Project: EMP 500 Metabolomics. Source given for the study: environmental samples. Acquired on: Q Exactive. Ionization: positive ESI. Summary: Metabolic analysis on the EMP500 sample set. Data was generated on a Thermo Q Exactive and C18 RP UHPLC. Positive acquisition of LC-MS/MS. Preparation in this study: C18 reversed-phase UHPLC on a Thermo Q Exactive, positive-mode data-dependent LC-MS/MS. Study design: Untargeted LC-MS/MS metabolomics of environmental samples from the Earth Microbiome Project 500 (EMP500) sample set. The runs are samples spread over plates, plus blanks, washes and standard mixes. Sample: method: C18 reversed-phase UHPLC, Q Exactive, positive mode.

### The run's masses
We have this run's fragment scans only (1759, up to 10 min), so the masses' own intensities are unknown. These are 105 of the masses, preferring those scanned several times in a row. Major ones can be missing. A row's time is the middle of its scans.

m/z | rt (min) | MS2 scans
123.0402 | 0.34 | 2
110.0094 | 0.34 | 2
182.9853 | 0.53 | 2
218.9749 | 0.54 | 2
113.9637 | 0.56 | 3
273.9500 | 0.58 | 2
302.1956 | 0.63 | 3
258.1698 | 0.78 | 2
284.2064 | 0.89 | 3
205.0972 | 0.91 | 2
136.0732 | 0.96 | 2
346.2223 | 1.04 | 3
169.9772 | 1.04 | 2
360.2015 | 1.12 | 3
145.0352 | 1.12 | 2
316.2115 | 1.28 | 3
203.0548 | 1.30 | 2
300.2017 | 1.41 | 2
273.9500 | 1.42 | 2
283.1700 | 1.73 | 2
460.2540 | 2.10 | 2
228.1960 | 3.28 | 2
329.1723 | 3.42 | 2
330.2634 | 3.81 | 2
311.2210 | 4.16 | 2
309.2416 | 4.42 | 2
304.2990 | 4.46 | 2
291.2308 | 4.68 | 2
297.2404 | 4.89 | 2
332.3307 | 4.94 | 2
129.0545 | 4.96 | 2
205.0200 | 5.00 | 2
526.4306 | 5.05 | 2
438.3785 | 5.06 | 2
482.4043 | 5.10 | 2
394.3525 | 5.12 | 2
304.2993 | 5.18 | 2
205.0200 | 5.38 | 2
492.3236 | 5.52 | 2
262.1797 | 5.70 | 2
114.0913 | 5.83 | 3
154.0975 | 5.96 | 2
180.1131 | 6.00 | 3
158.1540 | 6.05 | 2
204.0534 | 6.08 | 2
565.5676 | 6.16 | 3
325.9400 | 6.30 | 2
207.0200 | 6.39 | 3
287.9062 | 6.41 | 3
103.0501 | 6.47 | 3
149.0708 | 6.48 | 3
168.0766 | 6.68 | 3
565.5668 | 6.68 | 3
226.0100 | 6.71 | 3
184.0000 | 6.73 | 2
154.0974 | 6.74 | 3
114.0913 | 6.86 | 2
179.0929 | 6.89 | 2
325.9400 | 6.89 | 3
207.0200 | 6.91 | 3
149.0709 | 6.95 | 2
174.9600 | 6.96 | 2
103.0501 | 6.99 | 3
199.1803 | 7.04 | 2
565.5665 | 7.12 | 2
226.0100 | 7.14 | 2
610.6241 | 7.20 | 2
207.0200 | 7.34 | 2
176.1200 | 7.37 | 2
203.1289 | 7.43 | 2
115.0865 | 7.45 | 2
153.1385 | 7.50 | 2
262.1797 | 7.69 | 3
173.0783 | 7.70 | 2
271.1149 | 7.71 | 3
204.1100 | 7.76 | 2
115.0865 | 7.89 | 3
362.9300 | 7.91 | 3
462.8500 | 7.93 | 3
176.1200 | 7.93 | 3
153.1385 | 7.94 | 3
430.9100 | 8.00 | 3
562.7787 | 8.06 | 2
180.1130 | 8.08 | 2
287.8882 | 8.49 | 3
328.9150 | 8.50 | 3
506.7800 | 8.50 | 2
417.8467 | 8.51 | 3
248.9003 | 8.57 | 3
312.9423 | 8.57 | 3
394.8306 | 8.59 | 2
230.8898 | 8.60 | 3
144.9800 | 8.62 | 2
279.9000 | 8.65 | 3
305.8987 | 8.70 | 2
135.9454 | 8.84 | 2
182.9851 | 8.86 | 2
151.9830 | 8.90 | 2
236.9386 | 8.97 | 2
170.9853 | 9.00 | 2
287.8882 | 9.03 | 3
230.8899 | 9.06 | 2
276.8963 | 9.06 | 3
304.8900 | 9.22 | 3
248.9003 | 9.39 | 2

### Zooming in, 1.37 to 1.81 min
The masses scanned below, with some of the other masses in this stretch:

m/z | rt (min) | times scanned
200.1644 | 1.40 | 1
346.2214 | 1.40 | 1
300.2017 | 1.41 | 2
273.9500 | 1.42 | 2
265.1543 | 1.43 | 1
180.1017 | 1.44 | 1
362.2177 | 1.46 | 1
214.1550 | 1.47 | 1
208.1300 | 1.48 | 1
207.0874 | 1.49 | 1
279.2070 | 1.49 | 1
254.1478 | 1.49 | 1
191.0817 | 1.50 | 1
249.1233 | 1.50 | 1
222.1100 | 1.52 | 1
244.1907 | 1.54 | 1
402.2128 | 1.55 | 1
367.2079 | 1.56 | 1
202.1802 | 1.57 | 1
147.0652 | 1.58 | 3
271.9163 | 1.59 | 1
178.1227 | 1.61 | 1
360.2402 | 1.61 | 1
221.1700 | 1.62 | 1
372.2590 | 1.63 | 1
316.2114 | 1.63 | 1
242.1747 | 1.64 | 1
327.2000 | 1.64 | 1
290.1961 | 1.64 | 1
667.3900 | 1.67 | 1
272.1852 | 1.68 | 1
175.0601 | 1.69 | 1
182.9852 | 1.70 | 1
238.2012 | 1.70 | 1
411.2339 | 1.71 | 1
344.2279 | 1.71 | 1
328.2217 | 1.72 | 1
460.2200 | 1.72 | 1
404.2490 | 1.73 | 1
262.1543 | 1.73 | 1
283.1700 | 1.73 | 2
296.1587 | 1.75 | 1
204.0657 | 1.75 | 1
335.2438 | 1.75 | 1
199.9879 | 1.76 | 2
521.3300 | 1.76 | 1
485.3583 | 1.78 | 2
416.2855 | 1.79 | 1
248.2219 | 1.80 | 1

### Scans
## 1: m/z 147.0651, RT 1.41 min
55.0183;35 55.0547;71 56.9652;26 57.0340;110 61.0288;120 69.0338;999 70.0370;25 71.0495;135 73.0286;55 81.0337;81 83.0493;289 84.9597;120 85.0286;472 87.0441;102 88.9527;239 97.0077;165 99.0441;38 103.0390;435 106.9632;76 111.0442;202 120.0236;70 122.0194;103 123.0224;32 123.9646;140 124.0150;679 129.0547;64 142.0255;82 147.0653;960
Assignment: Ion formula C6H11O4+; adduct and structure open. (p = 1.00).
Peak formulas, by exact mass:
  147.0653 = C6H11O4+ precursor
  129.0547 = C6H9O3+
  111.0442 = C6H7O2+
  103.0390 = C4H7O3+
  87.0441 = C4H7O2+
  85.0286 = C4H5O2+
  83.0493 = C5H7O+
  81.0337 = C5H5O+
  73.0286 = C3H5O2+
  71.0495 = C4H7O+
  69.0338 = C4H5O+
  61.0288 = C2H5O2+
  57.0340 = C3H5O+
  55.0547 = C4H7+
Candidates, with the chance of each:
  Isosorbide, OC1COC2C(O)COC12 as [M+H]+ 0.21
  1,5-anhydro-glucitol, OCC1OCC(O)C(O)C1O as [M+H-H2O]+ 0.08
  Arabino-2-deoxyhexose, OCC1OC(O)CC(O)C1O as [M+H-H2O]+ 0.07
  2-[(1R)-1,2-dihydroxyethyl]oxolane-3,4-diol, OCC(O)C1OCC(O)C1O as [M+H-H2O]+ 0.05
  5-[(1R)-1,2-dihydroxyethyl]oxolane-2,4-diol, OCC(O)C1OC(O)CC1O as [M+H-H2O]+ 0.03
  none of these 0.56

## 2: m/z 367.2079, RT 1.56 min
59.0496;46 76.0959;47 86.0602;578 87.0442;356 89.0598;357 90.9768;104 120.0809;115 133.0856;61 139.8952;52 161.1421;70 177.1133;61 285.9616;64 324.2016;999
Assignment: Best ion formula, uncertain: C15H31N2O8+. Another ion of the same compound would help confirm this. (p = 0.75).
Peak formulas, by exact mass:
  324.2016 = C14H30NO7+
  177.1133 = C8H17O4+
  133.0856 = C6H13O3+
  120.0809 = C8H10N+
  89.0598 = C4H9O2+
  87.0442 = C4H7O2+
  86.0602 = C4H8NO+
  59.0496 = C3H7O+

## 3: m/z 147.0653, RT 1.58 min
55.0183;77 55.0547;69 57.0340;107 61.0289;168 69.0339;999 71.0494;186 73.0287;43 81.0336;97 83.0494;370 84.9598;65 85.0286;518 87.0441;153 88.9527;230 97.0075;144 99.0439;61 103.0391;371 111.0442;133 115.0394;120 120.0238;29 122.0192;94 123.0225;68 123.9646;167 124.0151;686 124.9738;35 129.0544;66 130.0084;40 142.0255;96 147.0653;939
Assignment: Ion formula C6H11O4+; adduct and structure open. (p = 1.00).
Peak formulas, by exact mass:
  147.0653 = C6H11O4+ precursor
  129.0544 = C6H9O3+
  115.0394 = C5H7O3+
  111.0442 = C6H7O2+
  103.0391 = C4H7O3+
  99.0439 = C5H7O2+
  87.0441 = C4H7O2+
  85.0286 = C4H5O2+
  83.0494 = C5H7O+
  81.0336 = C5H5O+
  73.0287 = C3H5O2+
  71.0494 = C4H7O+
  69.0339 = C4H5O+
  61.0289 = C2H5O2+
  57.0340 = C3H5O+
  55.0547 = C4H7+
  55.0183 = C3H3O+

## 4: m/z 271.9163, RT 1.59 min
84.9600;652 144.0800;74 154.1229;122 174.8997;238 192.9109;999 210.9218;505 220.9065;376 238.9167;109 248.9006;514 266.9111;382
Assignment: Reads as inorganic or metal-containing ion. (p = 0.80)

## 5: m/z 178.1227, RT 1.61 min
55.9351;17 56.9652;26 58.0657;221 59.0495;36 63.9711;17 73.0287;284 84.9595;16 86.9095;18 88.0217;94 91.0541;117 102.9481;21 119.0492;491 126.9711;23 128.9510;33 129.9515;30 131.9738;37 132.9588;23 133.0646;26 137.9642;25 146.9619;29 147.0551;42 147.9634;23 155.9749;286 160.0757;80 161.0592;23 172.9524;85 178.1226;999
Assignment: [M]+ of C11H16NO; best candidate, uncertain: trimethyl(phenacyl)azanium, C[N+](C)(C)CC(=O)c1ccccc1. (p = 0.54).
Peak formulas, by exact mass:
  178.1226 = C11H16NO+ precursor
  133.0646 = C9H9O+
  119.0492 = C8H7O+
  91.0541 = C7H7+
  59.0495 = C3H7O+
  58.0657 = C3H8N+
Candidates for C11H16NO [M]+, with the chance of each:
  trimethyl(phenacyl)azanium, C[N+](C)(C)CC(=O)c1ccccc1 0.54
  none of these 0.46

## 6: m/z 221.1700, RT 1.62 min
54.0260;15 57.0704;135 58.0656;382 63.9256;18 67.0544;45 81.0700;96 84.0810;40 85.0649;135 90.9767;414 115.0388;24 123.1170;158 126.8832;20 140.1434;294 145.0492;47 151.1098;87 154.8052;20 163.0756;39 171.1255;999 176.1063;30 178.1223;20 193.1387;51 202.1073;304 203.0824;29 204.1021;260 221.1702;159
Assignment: Fragments with one fitting formula: 58.0656 C3H8N+, 57.0704 C4H9+.

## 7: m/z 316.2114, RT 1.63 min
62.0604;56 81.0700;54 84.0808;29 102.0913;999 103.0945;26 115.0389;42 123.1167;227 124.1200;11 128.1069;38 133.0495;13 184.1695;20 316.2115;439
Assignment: Ion C16H30NO5+, likely [M+H]+ of C16H29NO5; structure open. (p = 0.92). Likely class: Fatty Acyls.
Peak formulas, by exact mass:
  316.2115 = C16H30NO5+ precursor
  123.1167 = C9H15+
  115.0389 = C5H7O3+
  102.0913 = C5H12NO+
  81.0700 = C6H9+
  62.0604 = C2H8NO+
Candidates for C16H29NO5 [M+H]+, with the chance of each:
  COC(=O)CCC(=O)OCCN1C(C)(C)CC(O)CC1(C)C 0.11
  CC1(C)CC(OC(=O)CCCC(=O)O)CC(C)(C)N1CCO (in silico) 0.03
  COC(=O)CCC(=O)OC1CC(C)(C)N(CCO)C(C)(C)C1 (in silico) 0.03
  none of these 0.83

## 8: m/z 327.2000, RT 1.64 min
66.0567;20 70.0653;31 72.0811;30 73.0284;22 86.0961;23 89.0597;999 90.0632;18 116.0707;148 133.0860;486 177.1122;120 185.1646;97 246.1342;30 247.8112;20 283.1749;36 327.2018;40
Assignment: Likely heptaethylene glycol, OCCOCCOCCOCCOCCOCCOCCO (C14H30O8, [M+H]+). (p = 0.72). Likely class: Organooxygen compounds.
Peak formulas, by exact mass:
  327.2018 = C14H31O8+ precursor
  177.1122 = C8H17O4+
  133.0860 = C6H13O3+
  89.0597 = C4H9O2+
Candidates for C14H30O8 [M+H]+, with the chance of each:
  heptaethylene glycol, OCCOCCOCCOCCOCCOCCOCCO 0.72
  none of these 0.28

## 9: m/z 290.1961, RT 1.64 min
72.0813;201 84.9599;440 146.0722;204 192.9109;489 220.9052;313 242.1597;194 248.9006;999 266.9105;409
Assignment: Best ion formula, uncertain: C14H28NO5+. A better scan would help confirm this. Much of the strong signal is not assigned to this ion.

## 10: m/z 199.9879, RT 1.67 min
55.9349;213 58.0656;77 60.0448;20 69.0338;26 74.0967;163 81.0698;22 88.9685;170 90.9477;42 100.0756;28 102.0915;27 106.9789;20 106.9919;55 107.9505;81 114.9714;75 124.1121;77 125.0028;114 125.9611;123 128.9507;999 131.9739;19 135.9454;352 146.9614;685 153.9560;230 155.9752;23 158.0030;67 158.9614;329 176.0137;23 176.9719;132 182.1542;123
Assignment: Reads as inorganic or metal-containing ion. (p = 0.80)

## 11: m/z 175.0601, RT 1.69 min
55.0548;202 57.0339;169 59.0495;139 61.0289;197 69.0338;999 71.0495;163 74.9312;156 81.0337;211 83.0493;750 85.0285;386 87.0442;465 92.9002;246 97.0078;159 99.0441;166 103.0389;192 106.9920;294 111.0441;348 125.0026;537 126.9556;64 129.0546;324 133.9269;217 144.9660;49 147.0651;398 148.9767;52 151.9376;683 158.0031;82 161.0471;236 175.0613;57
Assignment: Ion formula C7H11O5+; adduct and structure open. (p = 0.99).
Peak formulas, by exact mass:
  175.0613 = C7H11O5+ precursor
  147.0651 = C6H11O4+
  129.0546 = C6H9O3+
  111.0441 = C6H7O2+
  103.0389 = C4H7O3+
  99.0441 = C5H7O2+
  87.0442 = C4H7O2+
  85.0285 = C4H5O2+
  83.0493 = C5H7O+
  81.0337 = C5H5O+
  71.0495 = C4H7O+
  69.0338 = C4H5O+
  61.0289 = C2H5O2+
  59.0495 = C3H7O+
  57.0339 = C3H5O+
  55.0548 = C4H7+
Candidates, with the chance of each:
  O=COC1COC2C(O)COC12 as [M+H]+ 0.29
  O=COC(CO)C1OCC(O)C1O as [M+H-H2O]+ 0.06
  [2-(3,4-dihydroxyoxolan-2-yl)-2-hydroxyethyl] formate, O=COCC(O)C1OCC(O)C1O as [M+H-H2O]+ 0.03
  none of these 0.62

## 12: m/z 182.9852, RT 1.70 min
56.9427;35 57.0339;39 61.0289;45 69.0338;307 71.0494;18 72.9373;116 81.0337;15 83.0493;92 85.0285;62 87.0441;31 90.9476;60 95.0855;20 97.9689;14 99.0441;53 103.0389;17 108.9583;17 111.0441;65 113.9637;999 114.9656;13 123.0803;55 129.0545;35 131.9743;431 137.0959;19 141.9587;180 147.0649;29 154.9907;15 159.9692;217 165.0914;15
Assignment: Reads as inorganic or metal-containing ion. (p = 0.80)

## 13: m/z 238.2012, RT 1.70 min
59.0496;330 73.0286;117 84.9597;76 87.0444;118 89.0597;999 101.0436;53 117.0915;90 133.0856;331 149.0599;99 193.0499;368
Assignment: Best ion formula, uncertain: C11H28NO4+. (p = 0.66). Likely class: Organooxygen compounds.
Peak formulas, by exact mass:
  117.0915 = C6H13O2+
  89.0597 = C4H9O2+
  87.0444 = C4H7O2+
  73.0286 = C3H5O2+
  59.0496 = C3H7O+
Candidates for C11H24O4 [M+NH4]+, with the chance of each:
  2-[2-(2-pentoxyethoxy)ethoxy]ethanol, CCCCCOCCOCCOCCO 0.06
  1-[2-[2-(2-methoxyethoxy)ethoxy]ethoxy]butane, CCCCOCCOCCOCCOC 0.04
  none of these 0.90

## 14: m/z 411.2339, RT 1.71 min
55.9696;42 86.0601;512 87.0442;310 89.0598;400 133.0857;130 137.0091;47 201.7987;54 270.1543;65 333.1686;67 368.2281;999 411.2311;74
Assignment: Precursor loses HNCO to 368.2281. Fragments with one fitting formula: 89.0598 C4H9O2+, 87.0442 C4H7O2+, 86.0601 C4H8NO+. Commonly read as 89.0598 (polyethylene glycol unit), though other structures fit. Tentative formulas, best first: C17H35N2O9+ 0.32.

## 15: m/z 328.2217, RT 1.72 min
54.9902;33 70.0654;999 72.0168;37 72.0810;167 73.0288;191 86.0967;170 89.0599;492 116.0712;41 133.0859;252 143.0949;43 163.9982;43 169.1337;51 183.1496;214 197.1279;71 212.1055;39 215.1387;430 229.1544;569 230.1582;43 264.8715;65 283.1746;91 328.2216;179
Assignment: Ion C16H30N3O4+, likely [M+H]+ of C16H29N3O4; structure open. (p = 0.98).
Peak formulas, by exact mass:
  328.2216 = C16H30N3O4+ precursor
  229.1544 = C11H21N2O3+
  215.1387 = C10H19N2O3+
  197.1279 = C10H17N2O2+
  183.1496 = C10H19N2O+
  169.1337 = C9H17N2O+
  116.0712 = C5H10NO2+
  86.0967 = C5H12N+
  73.0288 = C3H5O2+
  72.0810 = C4H10N+
  70.0654 = C4H8N+
Candidates for C16H29N3O4 [M+H]+, with the chance of each:
  Diprotin B, CC(C)CC(NC(=O)C1CCCN1C(=O)C(N)C(C)C)C(=O)O 0.18
  CCC(C)C(NC(=O)C1CCCN1C(=O)C(N)C(C)C)C(=O)O 0.12
  Ile-Pro-Val, CCC(C)C(N)C(=O)N1CCCC1C(=O)NC(C(=O)O)C(C)C 0.11
  Leu-Pro-Val, CC(C)CC(N)C(=O)N1CCCC1C(=O)NC(C(=O)O)C(C)C 0.04
  none of these 0.55

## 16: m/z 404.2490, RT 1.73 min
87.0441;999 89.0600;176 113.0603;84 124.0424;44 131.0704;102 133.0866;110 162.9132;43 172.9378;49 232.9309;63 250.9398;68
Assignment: Best ion formula, uncertain: C16H38NO10+. Another ion of the same compound would help confirm this. (p = 0.80).
Peak formulas, by exact mass:
  133.0866 = C6H13O3+
  131.0704 = C6H11O3+
  113.0603 = C6H9O2+
  89.0600 = C4H9O2+
  87.0441 = C4H7O2+

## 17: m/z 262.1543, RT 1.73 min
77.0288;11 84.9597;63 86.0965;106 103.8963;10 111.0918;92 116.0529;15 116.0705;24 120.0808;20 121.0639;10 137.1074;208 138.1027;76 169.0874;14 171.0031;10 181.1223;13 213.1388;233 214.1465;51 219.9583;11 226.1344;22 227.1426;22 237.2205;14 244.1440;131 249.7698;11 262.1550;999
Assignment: Ion C14H20N3O2+, likely [M+H]+ of C14H19N3O2; structure open. (p = 0.86).
Peak formulas, by exact mass:
  262.1550 = C14H20N3O2+ precursor
  244.1440 = C14H18N3O+
  226.1344 = C14H16N3+
  181.1223 = C11H17O2+
  138.1027 = C7H12N3+
  137.1074 = C8H13N2+
  120.0808 = C8H10N+
  116.0705 = C5H10NO2+
  111.0918 = C6H11N2+
  86.0965 = C5H12N+

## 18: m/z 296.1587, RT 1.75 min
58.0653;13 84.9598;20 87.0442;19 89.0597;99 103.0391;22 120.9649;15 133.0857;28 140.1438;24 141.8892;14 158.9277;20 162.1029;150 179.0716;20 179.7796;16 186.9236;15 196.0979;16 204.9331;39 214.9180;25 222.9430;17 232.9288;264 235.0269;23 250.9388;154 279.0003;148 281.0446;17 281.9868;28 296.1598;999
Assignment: Best ion formula, uncertain: C12H23N3NaO4+. Another ion of the same compound would help confirm this.

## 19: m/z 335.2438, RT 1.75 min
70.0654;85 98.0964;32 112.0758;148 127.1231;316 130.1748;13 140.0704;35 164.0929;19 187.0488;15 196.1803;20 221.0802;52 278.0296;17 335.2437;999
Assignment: Fragments with one fitting formula: 127.1231 C7H15N2+, 98.0964 C6H12N+, 70.0654 C4H8N+. Commonly read as 70.0654 (proline immonium), though other structures fit. Tentative formulas, best first: C18H31N4O2+ 0.47.

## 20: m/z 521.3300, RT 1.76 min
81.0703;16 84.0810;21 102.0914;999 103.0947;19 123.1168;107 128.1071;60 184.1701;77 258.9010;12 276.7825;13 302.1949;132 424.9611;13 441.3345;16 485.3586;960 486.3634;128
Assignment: Best ion formula, uncertain: C21H49N2O12+. Another ion of the same compound would help confirm this.

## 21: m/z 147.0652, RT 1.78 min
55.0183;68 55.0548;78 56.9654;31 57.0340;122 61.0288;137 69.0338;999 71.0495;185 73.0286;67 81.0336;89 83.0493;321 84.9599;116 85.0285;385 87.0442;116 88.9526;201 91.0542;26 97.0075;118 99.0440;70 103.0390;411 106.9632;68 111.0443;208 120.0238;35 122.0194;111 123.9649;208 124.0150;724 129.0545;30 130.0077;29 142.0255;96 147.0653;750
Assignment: Ion formula C6H11O4+; adduct and structure open. (p = 1.00).
Peak formulas, by exact mass:
  147.0653 = C6H11O4+ precursor
  111.0443 = C6H7O2+
  103.0390 = C4H7O3+
  99.0440 = C5H7O2+
  87.0442 = C4H7O2+
  85.0285 = C4H5O2+
  83.0493 = C5H7O+
  81.0336 = C5H5O+
  73.0286 = C3H5O2+
  71.0495 = C4H7O+
  69.0338 = C4H5O+
  61.0288 = C2H5O2+
  57.0340 = C3H5O+
  55.0548 = C4H7+
  55.0183 = C3H3O+
Candidates, with the chance of each:
  Isosorbide, OC1COC2C(O)COC12 as [M+H]+ 0.21
  1,5-anhydro-glucitol, OCC1OCC(O)C(O)C1O as [M+H-H2O]+ 0.08
  Arabino-2-deoxyhexose, OCC1OC(O)CC(O)C1O as [M+H-H2O]+ 0.07
  2-[(1R)-1,2-dihydroxyethyl]oxolane-3,4-diol, OCC(O)C1OCC(O)C1O as [M+H-H2O]+ 0.05
  5-[(1R)-1,2-dihydroxyethyl]oxolane-2,4-diol, OCC(O)C1OC(O)CC1O as [M+H-H2O]+ 0.03
  none of these 0.56

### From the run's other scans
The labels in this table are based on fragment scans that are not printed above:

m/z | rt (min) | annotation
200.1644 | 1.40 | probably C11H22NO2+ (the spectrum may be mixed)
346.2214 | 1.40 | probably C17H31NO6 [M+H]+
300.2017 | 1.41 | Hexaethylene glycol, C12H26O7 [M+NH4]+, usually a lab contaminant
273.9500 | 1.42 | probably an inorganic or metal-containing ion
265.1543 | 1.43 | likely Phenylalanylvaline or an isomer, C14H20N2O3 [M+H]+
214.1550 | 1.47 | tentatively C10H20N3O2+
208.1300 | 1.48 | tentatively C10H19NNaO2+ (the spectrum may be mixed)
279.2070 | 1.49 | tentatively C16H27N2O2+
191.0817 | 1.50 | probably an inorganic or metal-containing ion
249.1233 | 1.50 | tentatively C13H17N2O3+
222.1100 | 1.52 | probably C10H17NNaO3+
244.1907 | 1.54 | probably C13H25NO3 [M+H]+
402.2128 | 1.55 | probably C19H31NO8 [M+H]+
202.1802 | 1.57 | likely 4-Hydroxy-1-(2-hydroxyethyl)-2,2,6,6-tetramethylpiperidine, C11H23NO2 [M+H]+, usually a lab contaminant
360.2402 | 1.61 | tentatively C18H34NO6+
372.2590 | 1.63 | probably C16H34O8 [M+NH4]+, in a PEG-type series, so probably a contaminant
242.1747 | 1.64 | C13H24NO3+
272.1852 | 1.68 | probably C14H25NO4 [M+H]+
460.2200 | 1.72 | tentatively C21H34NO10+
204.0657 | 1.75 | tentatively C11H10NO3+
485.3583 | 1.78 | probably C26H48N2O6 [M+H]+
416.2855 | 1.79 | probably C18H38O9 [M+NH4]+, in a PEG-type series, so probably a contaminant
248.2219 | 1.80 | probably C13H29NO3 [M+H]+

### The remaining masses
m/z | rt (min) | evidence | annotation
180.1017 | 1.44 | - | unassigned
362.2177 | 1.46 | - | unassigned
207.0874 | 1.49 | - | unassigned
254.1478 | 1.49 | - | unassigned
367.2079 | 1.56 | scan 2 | tentatively C15H31N2O8+
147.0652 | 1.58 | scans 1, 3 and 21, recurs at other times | C6H11O4+ (perhaps background, or a peak's tail)
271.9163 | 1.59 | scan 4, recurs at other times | probably an inorganic or metal-containing ion (perhaps background, or a peak's tail)
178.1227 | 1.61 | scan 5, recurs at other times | tentatively trimethyl(phenacyl)azanium, C11H16NO [M]+ (perhaps background, or a peak's tail)
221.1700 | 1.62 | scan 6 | unassigned
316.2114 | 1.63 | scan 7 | probably C16H29NO5 [M+H]+
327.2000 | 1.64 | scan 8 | likely heptaethylene glycol, C14H30O8 [M+H]+, usually a lab contaminant
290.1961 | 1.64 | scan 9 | tentatively C14H28NO5+ (the spectrum may be mixed)
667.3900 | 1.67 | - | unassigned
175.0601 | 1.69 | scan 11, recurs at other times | C7H11O5+ (perhaps background, or a peak's tail)
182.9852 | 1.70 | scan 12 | probably an inorganic or metal-containing ion
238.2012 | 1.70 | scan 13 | tentatively C11H28NO4+
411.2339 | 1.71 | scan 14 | unassigned
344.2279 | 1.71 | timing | probably [M+NH4]+ of the molecule that gives 327.2000 (likely heptaethylene glycol), usually a lab contaminant
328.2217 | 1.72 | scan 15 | probably C16H29N3O4 [M+H]+
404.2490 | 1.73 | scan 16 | tentatively C16H38NO10+
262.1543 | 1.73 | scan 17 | probably C14H19N3O2 [M+H]+
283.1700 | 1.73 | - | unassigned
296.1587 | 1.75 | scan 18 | tentatively C12H23N3NaO4+
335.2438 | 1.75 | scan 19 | unassigned
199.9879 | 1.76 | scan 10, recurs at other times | probably an inorganic or metal-containing ion (perhaps background, or a peak's tail)
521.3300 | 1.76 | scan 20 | tentatively C21H49N2O12+

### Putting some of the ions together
- At 1.64 min, 2 masses probably come from one molecule, likely heptaethylene glycol (C14H30O8), usually a lab contaminant: 327.2000 [M+H]+ and 344.2279 [M+NH4]+.